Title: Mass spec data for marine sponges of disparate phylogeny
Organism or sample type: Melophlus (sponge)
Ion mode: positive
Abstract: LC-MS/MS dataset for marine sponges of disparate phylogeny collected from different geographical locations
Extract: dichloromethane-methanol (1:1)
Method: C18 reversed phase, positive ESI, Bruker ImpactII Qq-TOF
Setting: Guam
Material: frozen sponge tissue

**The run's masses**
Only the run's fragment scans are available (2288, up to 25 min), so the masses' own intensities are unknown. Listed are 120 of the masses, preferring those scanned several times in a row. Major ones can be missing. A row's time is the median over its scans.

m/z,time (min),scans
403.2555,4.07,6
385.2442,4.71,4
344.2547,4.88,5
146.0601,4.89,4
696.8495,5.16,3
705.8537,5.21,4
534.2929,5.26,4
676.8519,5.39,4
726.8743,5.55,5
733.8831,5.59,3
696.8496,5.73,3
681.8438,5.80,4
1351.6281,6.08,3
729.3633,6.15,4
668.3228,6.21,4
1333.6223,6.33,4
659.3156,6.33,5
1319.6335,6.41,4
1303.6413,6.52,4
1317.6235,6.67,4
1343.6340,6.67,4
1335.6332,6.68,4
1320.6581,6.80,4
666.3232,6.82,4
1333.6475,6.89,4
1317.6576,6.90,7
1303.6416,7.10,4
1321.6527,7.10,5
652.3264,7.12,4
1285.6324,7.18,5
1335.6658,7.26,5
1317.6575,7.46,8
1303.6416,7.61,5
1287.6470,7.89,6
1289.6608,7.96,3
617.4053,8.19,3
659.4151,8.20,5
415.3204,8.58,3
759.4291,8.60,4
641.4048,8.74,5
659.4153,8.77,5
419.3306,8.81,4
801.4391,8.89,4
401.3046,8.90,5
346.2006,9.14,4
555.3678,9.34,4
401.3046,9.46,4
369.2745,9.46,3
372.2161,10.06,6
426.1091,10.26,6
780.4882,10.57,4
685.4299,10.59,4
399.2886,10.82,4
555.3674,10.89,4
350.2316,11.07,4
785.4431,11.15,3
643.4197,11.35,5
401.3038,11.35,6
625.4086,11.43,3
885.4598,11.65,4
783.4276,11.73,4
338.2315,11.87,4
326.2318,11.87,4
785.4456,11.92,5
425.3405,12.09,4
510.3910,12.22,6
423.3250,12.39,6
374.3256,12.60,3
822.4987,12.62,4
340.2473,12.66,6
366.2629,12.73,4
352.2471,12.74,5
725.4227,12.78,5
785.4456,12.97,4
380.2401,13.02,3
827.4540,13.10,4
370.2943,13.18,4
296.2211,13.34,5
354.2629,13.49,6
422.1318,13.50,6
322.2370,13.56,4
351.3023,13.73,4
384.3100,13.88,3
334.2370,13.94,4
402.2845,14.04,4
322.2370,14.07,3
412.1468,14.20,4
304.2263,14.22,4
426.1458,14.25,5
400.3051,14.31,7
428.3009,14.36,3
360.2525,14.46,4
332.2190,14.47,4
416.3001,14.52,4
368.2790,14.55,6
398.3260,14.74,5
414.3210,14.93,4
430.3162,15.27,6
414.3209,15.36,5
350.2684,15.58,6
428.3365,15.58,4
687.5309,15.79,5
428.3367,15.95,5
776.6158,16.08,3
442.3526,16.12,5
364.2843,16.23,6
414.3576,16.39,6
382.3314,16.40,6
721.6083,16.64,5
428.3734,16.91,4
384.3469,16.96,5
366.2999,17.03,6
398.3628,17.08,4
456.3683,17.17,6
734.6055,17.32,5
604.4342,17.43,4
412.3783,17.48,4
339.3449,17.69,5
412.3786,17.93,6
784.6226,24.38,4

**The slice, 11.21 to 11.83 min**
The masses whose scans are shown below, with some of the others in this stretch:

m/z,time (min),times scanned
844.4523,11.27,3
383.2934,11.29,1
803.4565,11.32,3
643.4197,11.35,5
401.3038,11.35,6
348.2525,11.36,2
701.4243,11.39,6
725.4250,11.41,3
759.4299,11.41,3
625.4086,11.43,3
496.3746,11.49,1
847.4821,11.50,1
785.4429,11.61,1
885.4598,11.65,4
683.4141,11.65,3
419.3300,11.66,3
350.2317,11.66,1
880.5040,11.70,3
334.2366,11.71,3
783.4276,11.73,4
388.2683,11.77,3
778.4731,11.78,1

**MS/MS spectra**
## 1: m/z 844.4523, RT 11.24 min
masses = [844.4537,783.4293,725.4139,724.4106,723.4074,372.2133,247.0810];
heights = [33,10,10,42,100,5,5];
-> Ion C44H68NaO14+, likely [M+Na]+ of C44H68O14; structure open. Likely class: Prenol lipids. The selected precursor is its M+1 isotope peak.

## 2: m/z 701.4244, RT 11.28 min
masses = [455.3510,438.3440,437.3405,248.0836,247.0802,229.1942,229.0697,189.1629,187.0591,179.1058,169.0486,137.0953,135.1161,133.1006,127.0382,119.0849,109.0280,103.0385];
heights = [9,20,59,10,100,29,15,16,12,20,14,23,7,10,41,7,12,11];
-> Ion C40H61O10+, likely [M+H]+ of C40H60O10; structure open.
Peak assignments: 455.3510 = C30H47O3+; 437.3405 = C30H45O2+; 247.0802 = C10H15O7+; 229.1942 = C17H25+; 229.0697 = C10H13O6+; 189.1629 = C14H21+; 187.0591 = C8H11O5+; 179.1058 = C11H15O2+; 169.0486 = C8H9O4+; 137.0953 = C9H13O+; 135.1161 = C10H15+; 133.1006 = C10H13+; 127.0382 = C6H7O3+; 119.0849 = C9H11+; 109.0280 = C6H5O2+; 103.0385 = C4H7O3+

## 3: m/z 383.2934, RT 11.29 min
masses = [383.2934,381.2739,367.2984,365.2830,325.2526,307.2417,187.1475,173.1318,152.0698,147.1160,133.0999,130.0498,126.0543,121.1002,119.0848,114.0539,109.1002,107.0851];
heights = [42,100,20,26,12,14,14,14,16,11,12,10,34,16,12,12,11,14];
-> Tentative composition C26H39O2+.

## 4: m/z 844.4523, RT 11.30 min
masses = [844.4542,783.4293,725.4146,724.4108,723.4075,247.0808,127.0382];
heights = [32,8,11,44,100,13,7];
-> Ion C44H68NaO14+, likely [M+Na]+ of C44H68O14; structure open. Likely class: Prenol lipids. The selected precursor is its M+1 isotope peak.

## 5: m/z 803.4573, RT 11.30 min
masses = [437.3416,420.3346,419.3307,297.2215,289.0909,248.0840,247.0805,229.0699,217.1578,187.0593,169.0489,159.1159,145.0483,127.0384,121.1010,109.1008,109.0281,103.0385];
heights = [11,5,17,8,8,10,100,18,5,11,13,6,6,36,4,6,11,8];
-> The ion is C44H67O13+.
Peak assignments: 437.3416 = C30H45O2+; 419.3307 = C30H43O+; 297.2215 = C21H29O+; 289.0909 = C12H17O8+; 247.0805 = C10H15O7+; 229.0699 = C10H13O6+; 217.1578 = C15H21O+; 187.0593 = C8H11O5+; 169.0489 = C8H9O4+; 159.1159 = C12H15+; 127.0384 = C6H7O3+; 121.1010 = C9H13+; 109.1008 = C8H13+; 109.0281 = C6H5O2+; 103.0385 = C4H7O3+

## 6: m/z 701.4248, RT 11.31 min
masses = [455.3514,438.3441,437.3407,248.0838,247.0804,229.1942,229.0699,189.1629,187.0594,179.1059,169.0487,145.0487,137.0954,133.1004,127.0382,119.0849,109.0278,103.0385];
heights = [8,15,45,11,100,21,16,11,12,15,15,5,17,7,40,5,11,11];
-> Ion C40H61O10+, likely [M+H]+ of C40H60O10; structure open.
Peak assignments: 455.3514 = C30H47O3+; 437.3407 = C30H45O2+; 247.0804 = C10H15O7+; 229.1942 = C17H25+; 229.0699 = C10H13O6+; 189.1629 = C14H21+; 187.0594 = C8H11O5+; 179.1059 = C11H15O2+; 169.0487 = C8H9O4+; 145.0487 = C6H9O4+; 137.0954 = C9H13O+; 133.1004 = C10H13+; 127.0382 = C6H7O3+; 119.0849 = C9H11+; 109.0278 = C6H5O2+; 103.0385 = C4H7O3+

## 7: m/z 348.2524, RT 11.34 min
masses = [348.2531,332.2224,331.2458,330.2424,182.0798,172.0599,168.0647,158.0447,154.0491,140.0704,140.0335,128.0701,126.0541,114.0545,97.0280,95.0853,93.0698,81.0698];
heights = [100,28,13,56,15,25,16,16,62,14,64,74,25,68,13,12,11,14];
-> The ion is C21H34NO3+.
Peak assignments: 348.2531 = C21H34NO3+ (precursor); 332.2224 = C20H30NO3+ (loss of CH4); 330.2424 = C21H32NO2+ (loss of H2O); 168.0647 = C8H10NO3+ (loss of C13H24); 154.0491 = C7H8NO3+ (loss of C14H26); 140.0704 = C7H10NO2+; 140.0335 = C6H6NO3+; 128.0701 = C6H10NO2+; 126.0541 = C6H8NO2+; 114.0545 = C5H8NO2+; 97.0280 = C5H5O2+; 95.0853 = C7H11+; 93.0698 = C7H9+; 81.0698 = C6H9+

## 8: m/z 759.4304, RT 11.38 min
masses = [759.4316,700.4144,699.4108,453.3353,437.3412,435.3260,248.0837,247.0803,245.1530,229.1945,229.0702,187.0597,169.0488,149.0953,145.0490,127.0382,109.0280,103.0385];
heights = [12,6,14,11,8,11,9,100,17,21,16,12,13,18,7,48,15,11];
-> Tentative composition C42H63O12+.
Peak assignments: 759.4316 = C42H63O12+ (precursor); 699.4108 = C40H59O10+ (loss of C2H4O2); 453.3353 = C30H45O3+; 437.3412 = C30H45O2+; 435.3260 = C30H43O2+; 247.0803 = C10H15O7+; 245.1530 = C16H21O2+; 229.1945 = C17H25+; 229.0702 = C10H13O6+; 187.0597 = C8H11O5+; 169.0488 = C8H9O4+; 149.0953 = C10H13O+; 145.0490 = C6H9O4+; 127.0382 = C6H7O3+; 109.0280 = C6H5O2+; 103.0385 = C4H7O3+

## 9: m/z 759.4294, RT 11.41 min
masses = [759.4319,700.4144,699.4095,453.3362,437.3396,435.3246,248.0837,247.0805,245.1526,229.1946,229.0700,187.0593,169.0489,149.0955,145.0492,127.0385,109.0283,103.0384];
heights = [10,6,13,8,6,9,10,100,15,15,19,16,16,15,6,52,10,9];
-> Tentative composition C42H63O12+.
Peak assignments: 759.4319 = C42H63O12+ (precursor); 699.4095 = C40H59O10+ (loss of C2H4O2); 453.3362 = C30H45O3+; 437.3396 = C30H45O2+; 435.3246 = C30H43O2+; 247.0805 = C10H15O7+; 245.1526 = C16H21O2+; 229.1946 = C17H25+; 229.0700 = C10H13O6+; 187.0593 = C8H11O5+; 169.0489 = C8H9O4+; 149.0955 = C10H13O+; 145.0492 = C6H9O4+; 127.0385 = C6H7O3+; 109.0283 = C6H5O2+; 103.0384 = C4H7O3+

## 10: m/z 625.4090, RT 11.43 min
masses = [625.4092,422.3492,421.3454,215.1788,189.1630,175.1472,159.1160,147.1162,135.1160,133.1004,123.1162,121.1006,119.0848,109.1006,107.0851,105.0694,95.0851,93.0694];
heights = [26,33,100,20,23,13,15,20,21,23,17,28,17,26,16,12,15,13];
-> Tentative composition C38H57O7+.
Peak assignments: 625.4092 = C38H57O7+ (precursor); 421.3454 = C30H45O+; 215.1788 = C16H23+; 189.1630 = C14H21+; 175.1472 = C13H19+; 159.1160 = C12H15+; 147.1162 = C11H15+; 135.1160 = C10H15+; 133.1004 = C10H13+; 123.1162 = C9H15+; 121.1006 = C9H13+; 119.0848 = C9H11+; 109.1006 = C8H13+; 107.0851 = C8H11+; 105.0694 = C8H9+; 95.0851 = C7H11+; 93.0694 = C7H9+

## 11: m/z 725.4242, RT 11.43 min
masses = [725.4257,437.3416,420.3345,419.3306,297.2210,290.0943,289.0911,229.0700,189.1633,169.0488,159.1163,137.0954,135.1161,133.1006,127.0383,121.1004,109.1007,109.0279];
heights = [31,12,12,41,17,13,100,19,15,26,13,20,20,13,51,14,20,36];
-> The ion is C42H61O10+.
Peak assignments: 725.4257 = C42H61O10+ (precursor); 437.3416 = C30H45O2+; 419.3306 = C30H43O+; 297.2210 = C21H29O+; 289.0911 = C12H17O8+; 229.0700 = C10H13O6+; 189.1633 = C14H21+; 169.0488 = C8H9O4+; 159.1163 = C12H15+; 137.0954 = C9H13O+; 135.1161 = C10H15+; 133.1006 = C10H13+; 127.0383 = C6H7O3+; 121.1004 = C9H13+; 109.1007 = C8H13+; 109.0279 = C6H5O2+

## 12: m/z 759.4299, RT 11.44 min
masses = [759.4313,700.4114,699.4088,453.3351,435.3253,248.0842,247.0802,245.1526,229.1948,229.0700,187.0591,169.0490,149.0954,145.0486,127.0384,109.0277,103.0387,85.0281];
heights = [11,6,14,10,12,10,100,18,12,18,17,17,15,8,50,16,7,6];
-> Tentative composition C42H63O12+.
Peak assignments: 759.4313 = C42H63O12+ (precursor); 699.4088 = C40H59O10+ (loss of C2H4O2); 453.3351 = C30H45O3+; 435.3253 = C30H43O2+; 247.0802 = C10H15O7+; 245.1526 = C16H21O2+; 229.1948 = C17H25+; 229.0700 = C10H13O6+; 187.0591 = C8H11O5+; 169.0490 = C8H9O4+; 149.0954 = C10H13O+; 145.0486 = C6H9O4+; 127.0384 = C6H7O3+; 109.0277 = C6H5O2+; 103.0387 = C4H7O3+; 85.0281 = C4H5O2+

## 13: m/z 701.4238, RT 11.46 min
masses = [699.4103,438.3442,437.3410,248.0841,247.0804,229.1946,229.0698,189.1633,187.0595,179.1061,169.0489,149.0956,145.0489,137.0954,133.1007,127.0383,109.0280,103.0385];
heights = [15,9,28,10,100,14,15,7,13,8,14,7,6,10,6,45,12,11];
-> Ion C40H61O10+, likely [M+H]+ of C40H60O10; structure open.
Peak assignments: 437.3410 = C30H45O2+; 247.0804 = C10H15O7+; 229.1946 = C17H25+; 229.0698 = C10H13O6+; 189.1633 = C14H21+; 187.0595 = C8H11O5+; 179.1061 = C11H15O2+; 169.0489 = C8H9O4+; 149.0956 = C10H13O+; 145.0489 = C6H9O4+; 137.0954 = C9H13O+; 133.1007 = C10H13+; 127.0383 = C6H7O3+; 109.0280 = C6H5O2+; 103.0385 = C4H7O3+

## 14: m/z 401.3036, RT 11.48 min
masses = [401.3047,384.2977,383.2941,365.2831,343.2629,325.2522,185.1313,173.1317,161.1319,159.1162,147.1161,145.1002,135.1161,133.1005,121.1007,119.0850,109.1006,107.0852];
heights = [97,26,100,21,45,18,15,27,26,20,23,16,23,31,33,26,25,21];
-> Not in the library, but it fragments like 9-acetyl-17-hydroxy-10,14-dimethyl-20-oxahexacyclo[11.9.0.0<2,10>.0<4,9>.0<14, 19>.0<19,21>]docosane (CC(=O)C12CCCCC1CC1C3CC4OC45CC(O)CCC5(C)C3CCC12C) offset by +14.0157 = +CH2. So [M+H]+ of C26H40O3. Treat the relationship as a lead only.
Peak assignments: 401.3047 = C26H41O3+ (precursor); 383.2941 = C26H39O2+ (loss of H2O); 365.2831 = C26H37O+ (loss of 2 H2O); 325.2522 = C23H33O+ (loss of C3H8O2); 173.1317 = C13H17+; 161.1319 = C12H17+; 159.1162 = C12H15+; 147.1161 = C11H15+; 145.1002 = C11H13+; 135.1161 = C10H15+; 133.1005 = C10H13+; 121.1007 = C9H13+; 119.0850 = C9H11+; 109.1006 = C8H13+; 107.0852 = C8H11+

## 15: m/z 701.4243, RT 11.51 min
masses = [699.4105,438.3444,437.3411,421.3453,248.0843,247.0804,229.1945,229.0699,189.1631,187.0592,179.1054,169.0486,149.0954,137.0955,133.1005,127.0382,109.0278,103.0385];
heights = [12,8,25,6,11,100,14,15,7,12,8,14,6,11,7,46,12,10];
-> Ion C40H61O10+, likely [M+H]+ of C40H60O10; structure open.
Peak assignments: 437.3411 = C30H45O2+; 421.3453 = C30H45O+; 247.0804 = C10H15O7+; 229.1945 = C17H25+; 229.0699 = C10H13O6+; 189.1631 = C14H21+; 187.0592 = C8H11O5+; 169.0486 = C8H9O4+; 149.0954 = C10H13O+; 137.0955 = C9H13O+; 133.1005 = C10H13+; 127.0382 = C6H7O3+; 109.0278 = C6H5O2+; 103.0385 = C4H7O3+

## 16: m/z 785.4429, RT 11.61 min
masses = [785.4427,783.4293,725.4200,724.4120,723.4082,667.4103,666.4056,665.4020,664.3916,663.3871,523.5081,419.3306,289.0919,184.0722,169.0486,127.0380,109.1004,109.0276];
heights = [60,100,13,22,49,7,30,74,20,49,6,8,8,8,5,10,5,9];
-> Ion C42H66NaO12+, likely [M+Na]+ of C42H66O12; structure open.
Peak assignments: 785.4427 = C42H66NaO12+ (precursor); 725.4200 = C40H62NaO10+ (loss of C2H4O2); 289.0919 = C12H17O8+; 169.0486 = C8H9O4+; 127.0380 = C6H7O3+; 109.1004 = C8H13+; 109.0276 = C6H5O2+

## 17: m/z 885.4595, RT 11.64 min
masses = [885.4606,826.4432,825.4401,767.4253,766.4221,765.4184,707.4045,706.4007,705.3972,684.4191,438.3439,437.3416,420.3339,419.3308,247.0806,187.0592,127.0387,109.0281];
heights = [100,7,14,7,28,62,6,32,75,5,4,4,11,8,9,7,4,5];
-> Ion C46H70NaO15+, likely [M+Na]+ of C46H70O15; structure open.
Peak assignments: 885.4606 = C46H70NaO15+ (precursor); 825.4401 = C44H66NaO13+ (loss of C2H4O2); 705.3972 = C40H58NaO9+ (loss of C6H12O6); 437.3416 = C30H45O2+; 420.3339 = C28H45NaO+•; 419.3308 = C30H43O+; 247.0806 = C10H15O7+; 187.0592 = C8H11O5+; 127.0387 = C6H7O3+; 109.0281 = C6H5O2+

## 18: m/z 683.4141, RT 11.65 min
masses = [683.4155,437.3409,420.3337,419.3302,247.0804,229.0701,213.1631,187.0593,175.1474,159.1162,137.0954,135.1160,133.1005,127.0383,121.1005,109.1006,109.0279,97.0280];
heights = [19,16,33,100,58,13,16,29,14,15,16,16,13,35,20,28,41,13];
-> Tentative composition C40H59O9+.
Peak assignments: 683.4155 = C40H59O9+ (precursor); 437.3409 = C30H45O2+; 419.3302 = C30H43O+; 247.0804 = C10H15O7+; 229.0701 = C10H13O6+; 213.1631 = C16H21+; 187.0593 = C8H11O5+; 175.1474 = C13H19+; 159.1162 = C12H15+; 137.0954 = C9H13O+; 135.1160 = C10H15+; 133.1005 = C10H13+; 127.0383 = C6H7O3+; 121.1005 = C9H13+; 109.1006 = C8H13+; 109.0279 = C6H5O2+; 97.0280 = C5H5O2+

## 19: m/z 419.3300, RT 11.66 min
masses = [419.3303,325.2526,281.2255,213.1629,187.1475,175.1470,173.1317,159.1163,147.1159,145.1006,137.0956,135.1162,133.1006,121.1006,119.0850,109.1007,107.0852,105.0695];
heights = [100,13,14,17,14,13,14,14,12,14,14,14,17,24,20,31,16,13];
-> Tentative composition C30H43O+.
Peak assignments: 419.3303 = C30H43O+ (precursor); 325.2526 = C23H33O+ (loss of C7H10); 281.2255 = C21H29+ (loss of C9H14O); 213.1629 = C16H21+; 187.1475 = C14H19+; 175.1470 = C13H19+; 173.1317 = C13H17+; 159.1163 = C12H15+; 147.1159 = C11H15+; 145.1006 = C11H13+; 137.0956 = C9H13O+; 135.1162 = C10H15+; 133.1006 = C10H13+; 121.1006 = C9H13+; 119.0850 = C9H11+; 109.1007 = C8H13+; 107.0852 = C8H11+; 105.0695 = C8H9+

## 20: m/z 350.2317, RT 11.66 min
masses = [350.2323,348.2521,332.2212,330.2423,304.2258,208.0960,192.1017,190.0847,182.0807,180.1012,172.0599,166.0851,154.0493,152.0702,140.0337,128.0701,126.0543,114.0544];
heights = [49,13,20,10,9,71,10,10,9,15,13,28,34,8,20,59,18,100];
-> The ion is C20H32NO4+.
Peak assignments: 350.2323 = C20H32NO4+ (precursor); 332.2212 = C20H30NO3+ (loss of H2O); 304.2258 = C19H30NO2+ (loss of CH2O2); 208.0960 = C11H14NO3+ (loss of C9H18O); 192.1017 = C11H14NO2+ (loss of C9H18O2); 182.0807 = C9H12NO3+ (loss of C11H20O); 180.1012 = C10H14NO2+ (loss of C10H18O2); 172.0599 = C7H10NO4+ (loss of C13H22); 154.0493 = C7H8NO3+ (loss of C13H24O); 152.0702 = C8H10NO2+ (loss of C12H22O2); 140.0337 = C6H6NO3+; 128.0701 = C6H10NO2+; 126.0543 = C6H8NO2+; 114.0544 = C5H8NO2+

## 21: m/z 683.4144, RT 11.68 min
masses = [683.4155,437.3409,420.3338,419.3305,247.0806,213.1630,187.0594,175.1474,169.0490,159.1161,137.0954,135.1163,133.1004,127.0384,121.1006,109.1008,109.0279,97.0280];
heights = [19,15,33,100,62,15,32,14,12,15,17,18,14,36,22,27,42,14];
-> Tentative composition C40H59O9+.
Peak assignments: 683.4155 = C40H59O9+ (precursor); 437.3409 = C30H45O2+; 419.3305 = C30H43O+; 247.0806 = C10H15O7+; 213.1630 = C16H21+; 187.0594 = C8H11O5+; 175.1474 = C13H19+; 169.0490 = C8H9O4+; 159.1161 = C12H15+; 137.0954 = C9H13O+; 135.1163 = C10H15+; 133.1004 = C10H13+; 127.0384 = C6H7O3+; 121.1006 = C9H13+; 109.1008 = C8H13+; 109.0279 = C6H5O2+; 97.0280 = C5H5O2+

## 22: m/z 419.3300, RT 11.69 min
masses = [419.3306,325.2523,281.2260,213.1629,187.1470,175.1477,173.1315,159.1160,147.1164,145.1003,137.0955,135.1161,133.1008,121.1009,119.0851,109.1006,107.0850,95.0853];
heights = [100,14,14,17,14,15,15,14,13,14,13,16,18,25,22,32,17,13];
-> Tentative composition C30H43O+.
Peak assignments: 419.3306 = C30H43O+ (precursor); 325.2523 = C23H33O+ (loss of C7H10); 281.2260 = C21H29+ (loss of C9H14O); 213.1629 = C16H21+; 187.1470 = C14H19+; 175.1477 = C13H19+; 173.1315 = C13H17+; 159.1160 = C12H15+; 147.1164 = C11H15+; 145.1003 = C11H13+; 137.0955 = C9H13O+; 135.1161 = C10H15+; 133.1008 = C10H13+; 121.1009 = C9H13+; 119.0851 = C9H11+; 109.1006 = C8H13+; 107.0850 = C8H11+; 95.0853 = C7H11+

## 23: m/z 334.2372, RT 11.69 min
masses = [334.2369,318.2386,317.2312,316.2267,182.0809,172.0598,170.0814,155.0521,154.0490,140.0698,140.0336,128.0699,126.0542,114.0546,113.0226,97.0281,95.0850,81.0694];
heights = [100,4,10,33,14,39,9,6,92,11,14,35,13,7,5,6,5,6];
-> Ion C20H32NO3+, likely [M+H]+ of C20H31NO3; structure open.
Peak assignments: 334.2369 = C20H32NO3+ (precursor); 316.2267 = C20H30NO2+ (loss of H2O); 182.0809 = C9H12NO3+ (loss of C11H20); 170.0814 = C8H12NO3+ (loss of C12H20); 154.0490 = C7H8NO3+ (loss of C13H24); 140.0698 = C7H10NO2+ (loss of C13H22O); 140.0336 = C6H6NO3+ (loss of C14H26); 128.0699 = C6H10NO2+; 126.0542 = C6H8NO2+; 114.0546 = C5H8NO2+; 113.0226 = C5H5O3+; 97.0281 = C5H5O2+; 95.0850 = C7H11+; 81.0694 = C6H9+

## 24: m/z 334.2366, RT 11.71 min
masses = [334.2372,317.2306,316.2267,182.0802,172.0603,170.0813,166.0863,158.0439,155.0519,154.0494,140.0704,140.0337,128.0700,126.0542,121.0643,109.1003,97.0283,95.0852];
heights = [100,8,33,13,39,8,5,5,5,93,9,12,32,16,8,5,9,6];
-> Ion C20H32NO3+, likely [M+H]+ of C20H31NO3; structure open.
Peak assignments: 334.2372 = C20H32NO3+ (precursor); 316.2267 = C20H30NO2+ (loss of H2O); 182.0802 = C9H12NO3+ (loss of C11H20); 170.0813 = C8H12NO3+ (loss of C12H20); 166.0863 = C9H12NO2+ (loss of C11H20O); 154.0494 = C7H8NO3+ (loss of C13H24); 140.0704 = C7H10NO2+ (loss of C13H22O); 140.0337 = C6H6NO3+ (loss of C14H26); 128.0700 = C6H10NO2+; 126.0542 = C6H8NO2+; 121.0643 = C8H9O+; 109.1003 = C8H13+; 97.0283 = C5H5O2+; 95.0852 = C7H11+

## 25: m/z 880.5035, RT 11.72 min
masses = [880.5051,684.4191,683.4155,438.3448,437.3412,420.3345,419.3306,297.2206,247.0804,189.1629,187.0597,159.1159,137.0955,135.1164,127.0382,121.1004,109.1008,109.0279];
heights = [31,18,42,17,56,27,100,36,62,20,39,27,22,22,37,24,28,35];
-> Elutes with scan 17, and the two masses fit one molecule, C46H70O15, as [M+Na]+ there and [M+NH4]+ here. The ion is then C46H74NO15+.
Peak assignments: 880.5051 = C46H74NO15+ (precursor); 683.4155 = C40H59O9+ (loss of C6H15NO6); 437.3412 = C30H45O2+; 419.3306 = C30H43O+; 297.2206 = C21H29O+; 247.0804 = C10H15O7+; 189.1629 = C14H21+; 187.0597 = C8H11O5+; 159.1159 = C12H15+; 137.0955 = C9H13O+; 135.1164 = C10H15+; 127.0382 = C6H7O3+; 121.1004 = C9H13+; 109.1008 = C8H13+; 109.0279 = C6H5O2+

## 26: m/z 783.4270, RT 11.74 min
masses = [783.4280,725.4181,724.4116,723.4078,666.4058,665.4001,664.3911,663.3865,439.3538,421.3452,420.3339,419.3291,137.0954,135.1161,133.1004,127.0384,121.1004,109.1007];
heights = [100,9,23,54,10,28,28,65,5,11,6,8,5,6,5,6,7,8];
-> Ion C42H64NaO12+, likely [M+Na]+ of C42H64O12; structure open.
Peak assignments: 783.4280 = C42H64NaO12+ (precursor); 723.4078 = C40H60NaO10+ (loss of C2H4O2); 665.4001 = C38H58NaO8+ (loss of C4H6O4); 439.3538 = C28H48NaO2+; 137.0954 = C9H13O+; 135.1161 = C10H15+; 133.1004 = C10H13+; 127.0384 = C6H7O3+; 121.1004 = C9H13+; 109.1007 = C8H13+

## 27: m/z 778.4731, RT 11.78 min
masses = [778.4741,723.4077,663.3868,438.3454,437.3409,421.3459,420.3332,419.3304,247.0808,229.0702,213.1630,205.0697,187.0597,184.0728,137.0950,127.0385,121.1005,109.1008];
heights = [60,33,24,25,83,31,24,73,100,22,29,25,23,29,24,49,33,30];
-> Elutes with scan 26, and together they fit one molecule, C42H64O12, as [M+Na]+ there and [M+NH4]+ here. That would make the ion C42H68NO12+.
Peak assignments: 778.4741 = C42H68NO12+ (precursor); 663.3868 = C40H55O8+; 437.3409 = C30H45O2+; 421.3459 = C30H45O+; 419.3304 = C30H43O+; 247.0808 = C10H15O7+; 229.0702 = C10H13O6+; 213.1630 = C16H21+; 205.0697 = C8H13O6+; 187.0597 = C8H11O5+; 137.0950 = C9H13O+; 127.0385 = C6H7O3+; 121.1005 = C9H13+; 109.1008 = C8H13+

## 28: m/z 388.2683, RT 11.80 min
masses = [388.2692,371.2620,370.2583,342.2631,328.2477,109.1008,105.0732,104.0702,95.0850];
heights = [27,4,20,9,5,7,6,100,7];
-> Tentative composition C20H38NO6+.
Peak assignments: 388.2692 = C20H38NO6+ (precursor); 370.2583 = C20H36NO5+ (loss of H2O); 342.2631 = C19H36NO4+ (loss of CH2O2); 328.2477 = C18H34NO4+ (loss of C2H4O2); 109.1008 = C8H13+; 104.0702 = C4H10NO2+; 95.0850 = C7H11+

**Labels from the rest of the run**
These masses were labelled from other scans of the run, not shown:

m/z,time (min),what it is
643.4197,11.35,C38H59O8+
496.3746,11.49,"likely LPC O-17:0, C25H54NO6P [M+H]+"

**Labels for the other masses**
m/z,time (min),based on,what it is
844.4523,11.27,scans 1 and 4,perhaps an isotope peak of C44H68NaO14+
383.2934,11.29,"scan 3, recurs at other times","tentatively C26H39O2+ (perhaps background, or a peak's tail)"
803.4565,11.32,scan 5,C44H67O13+
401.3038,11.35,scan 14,probably C26H40O3 [M+H]+
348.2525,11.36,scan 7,C21H34NO3+
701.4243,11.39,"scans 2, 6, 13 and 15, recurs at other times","probably C40H60O10 [M+H]+ (perhaps background, or a peak's tail)"
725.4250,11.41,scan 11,C42H61O10+
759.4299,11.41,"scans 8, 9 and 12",tentatively C42H63O12+
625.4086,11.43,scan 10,tentatively C38H57O7+
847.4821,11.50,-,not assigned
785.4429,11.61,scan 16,probably C42H66O12 [M+Na]+
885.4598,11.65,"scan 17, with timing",probably [M+Na]+ of the molecule that gives 880.5040 (C46H70O15)
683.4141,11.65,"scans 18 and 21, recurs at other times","tentatively C40H59O9+ (perhaps background, or a peak's tail)"
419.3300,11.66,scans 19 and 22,tentatively C30H43O+
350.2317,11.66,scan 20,C20H32NO4+
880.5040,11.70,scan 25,probably C46H70O15 [M+NH4]+
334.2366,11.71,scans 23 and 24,probably C20H31NO3 [M+H]+
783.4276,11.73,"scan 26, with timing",probably [M+Na]+ of the molecule that gives 778.4731 (C42H64O12)
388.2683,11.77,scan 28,tentatively C20H38NO6+
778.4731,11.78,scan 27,probably C42H64O12 [M+NH4]+

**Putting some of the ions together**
- At 11.70 min, 2 masses probably come from one molecule, C46H70O15: 880.5040 [M+NH4]+ and 885.4598 [M+Na]+.
- At 11.78 min, 2 masses probably come from one molecule, C42H64O12: 778.4731 [M+NH4]+ and 783.4276 [M+Na]+.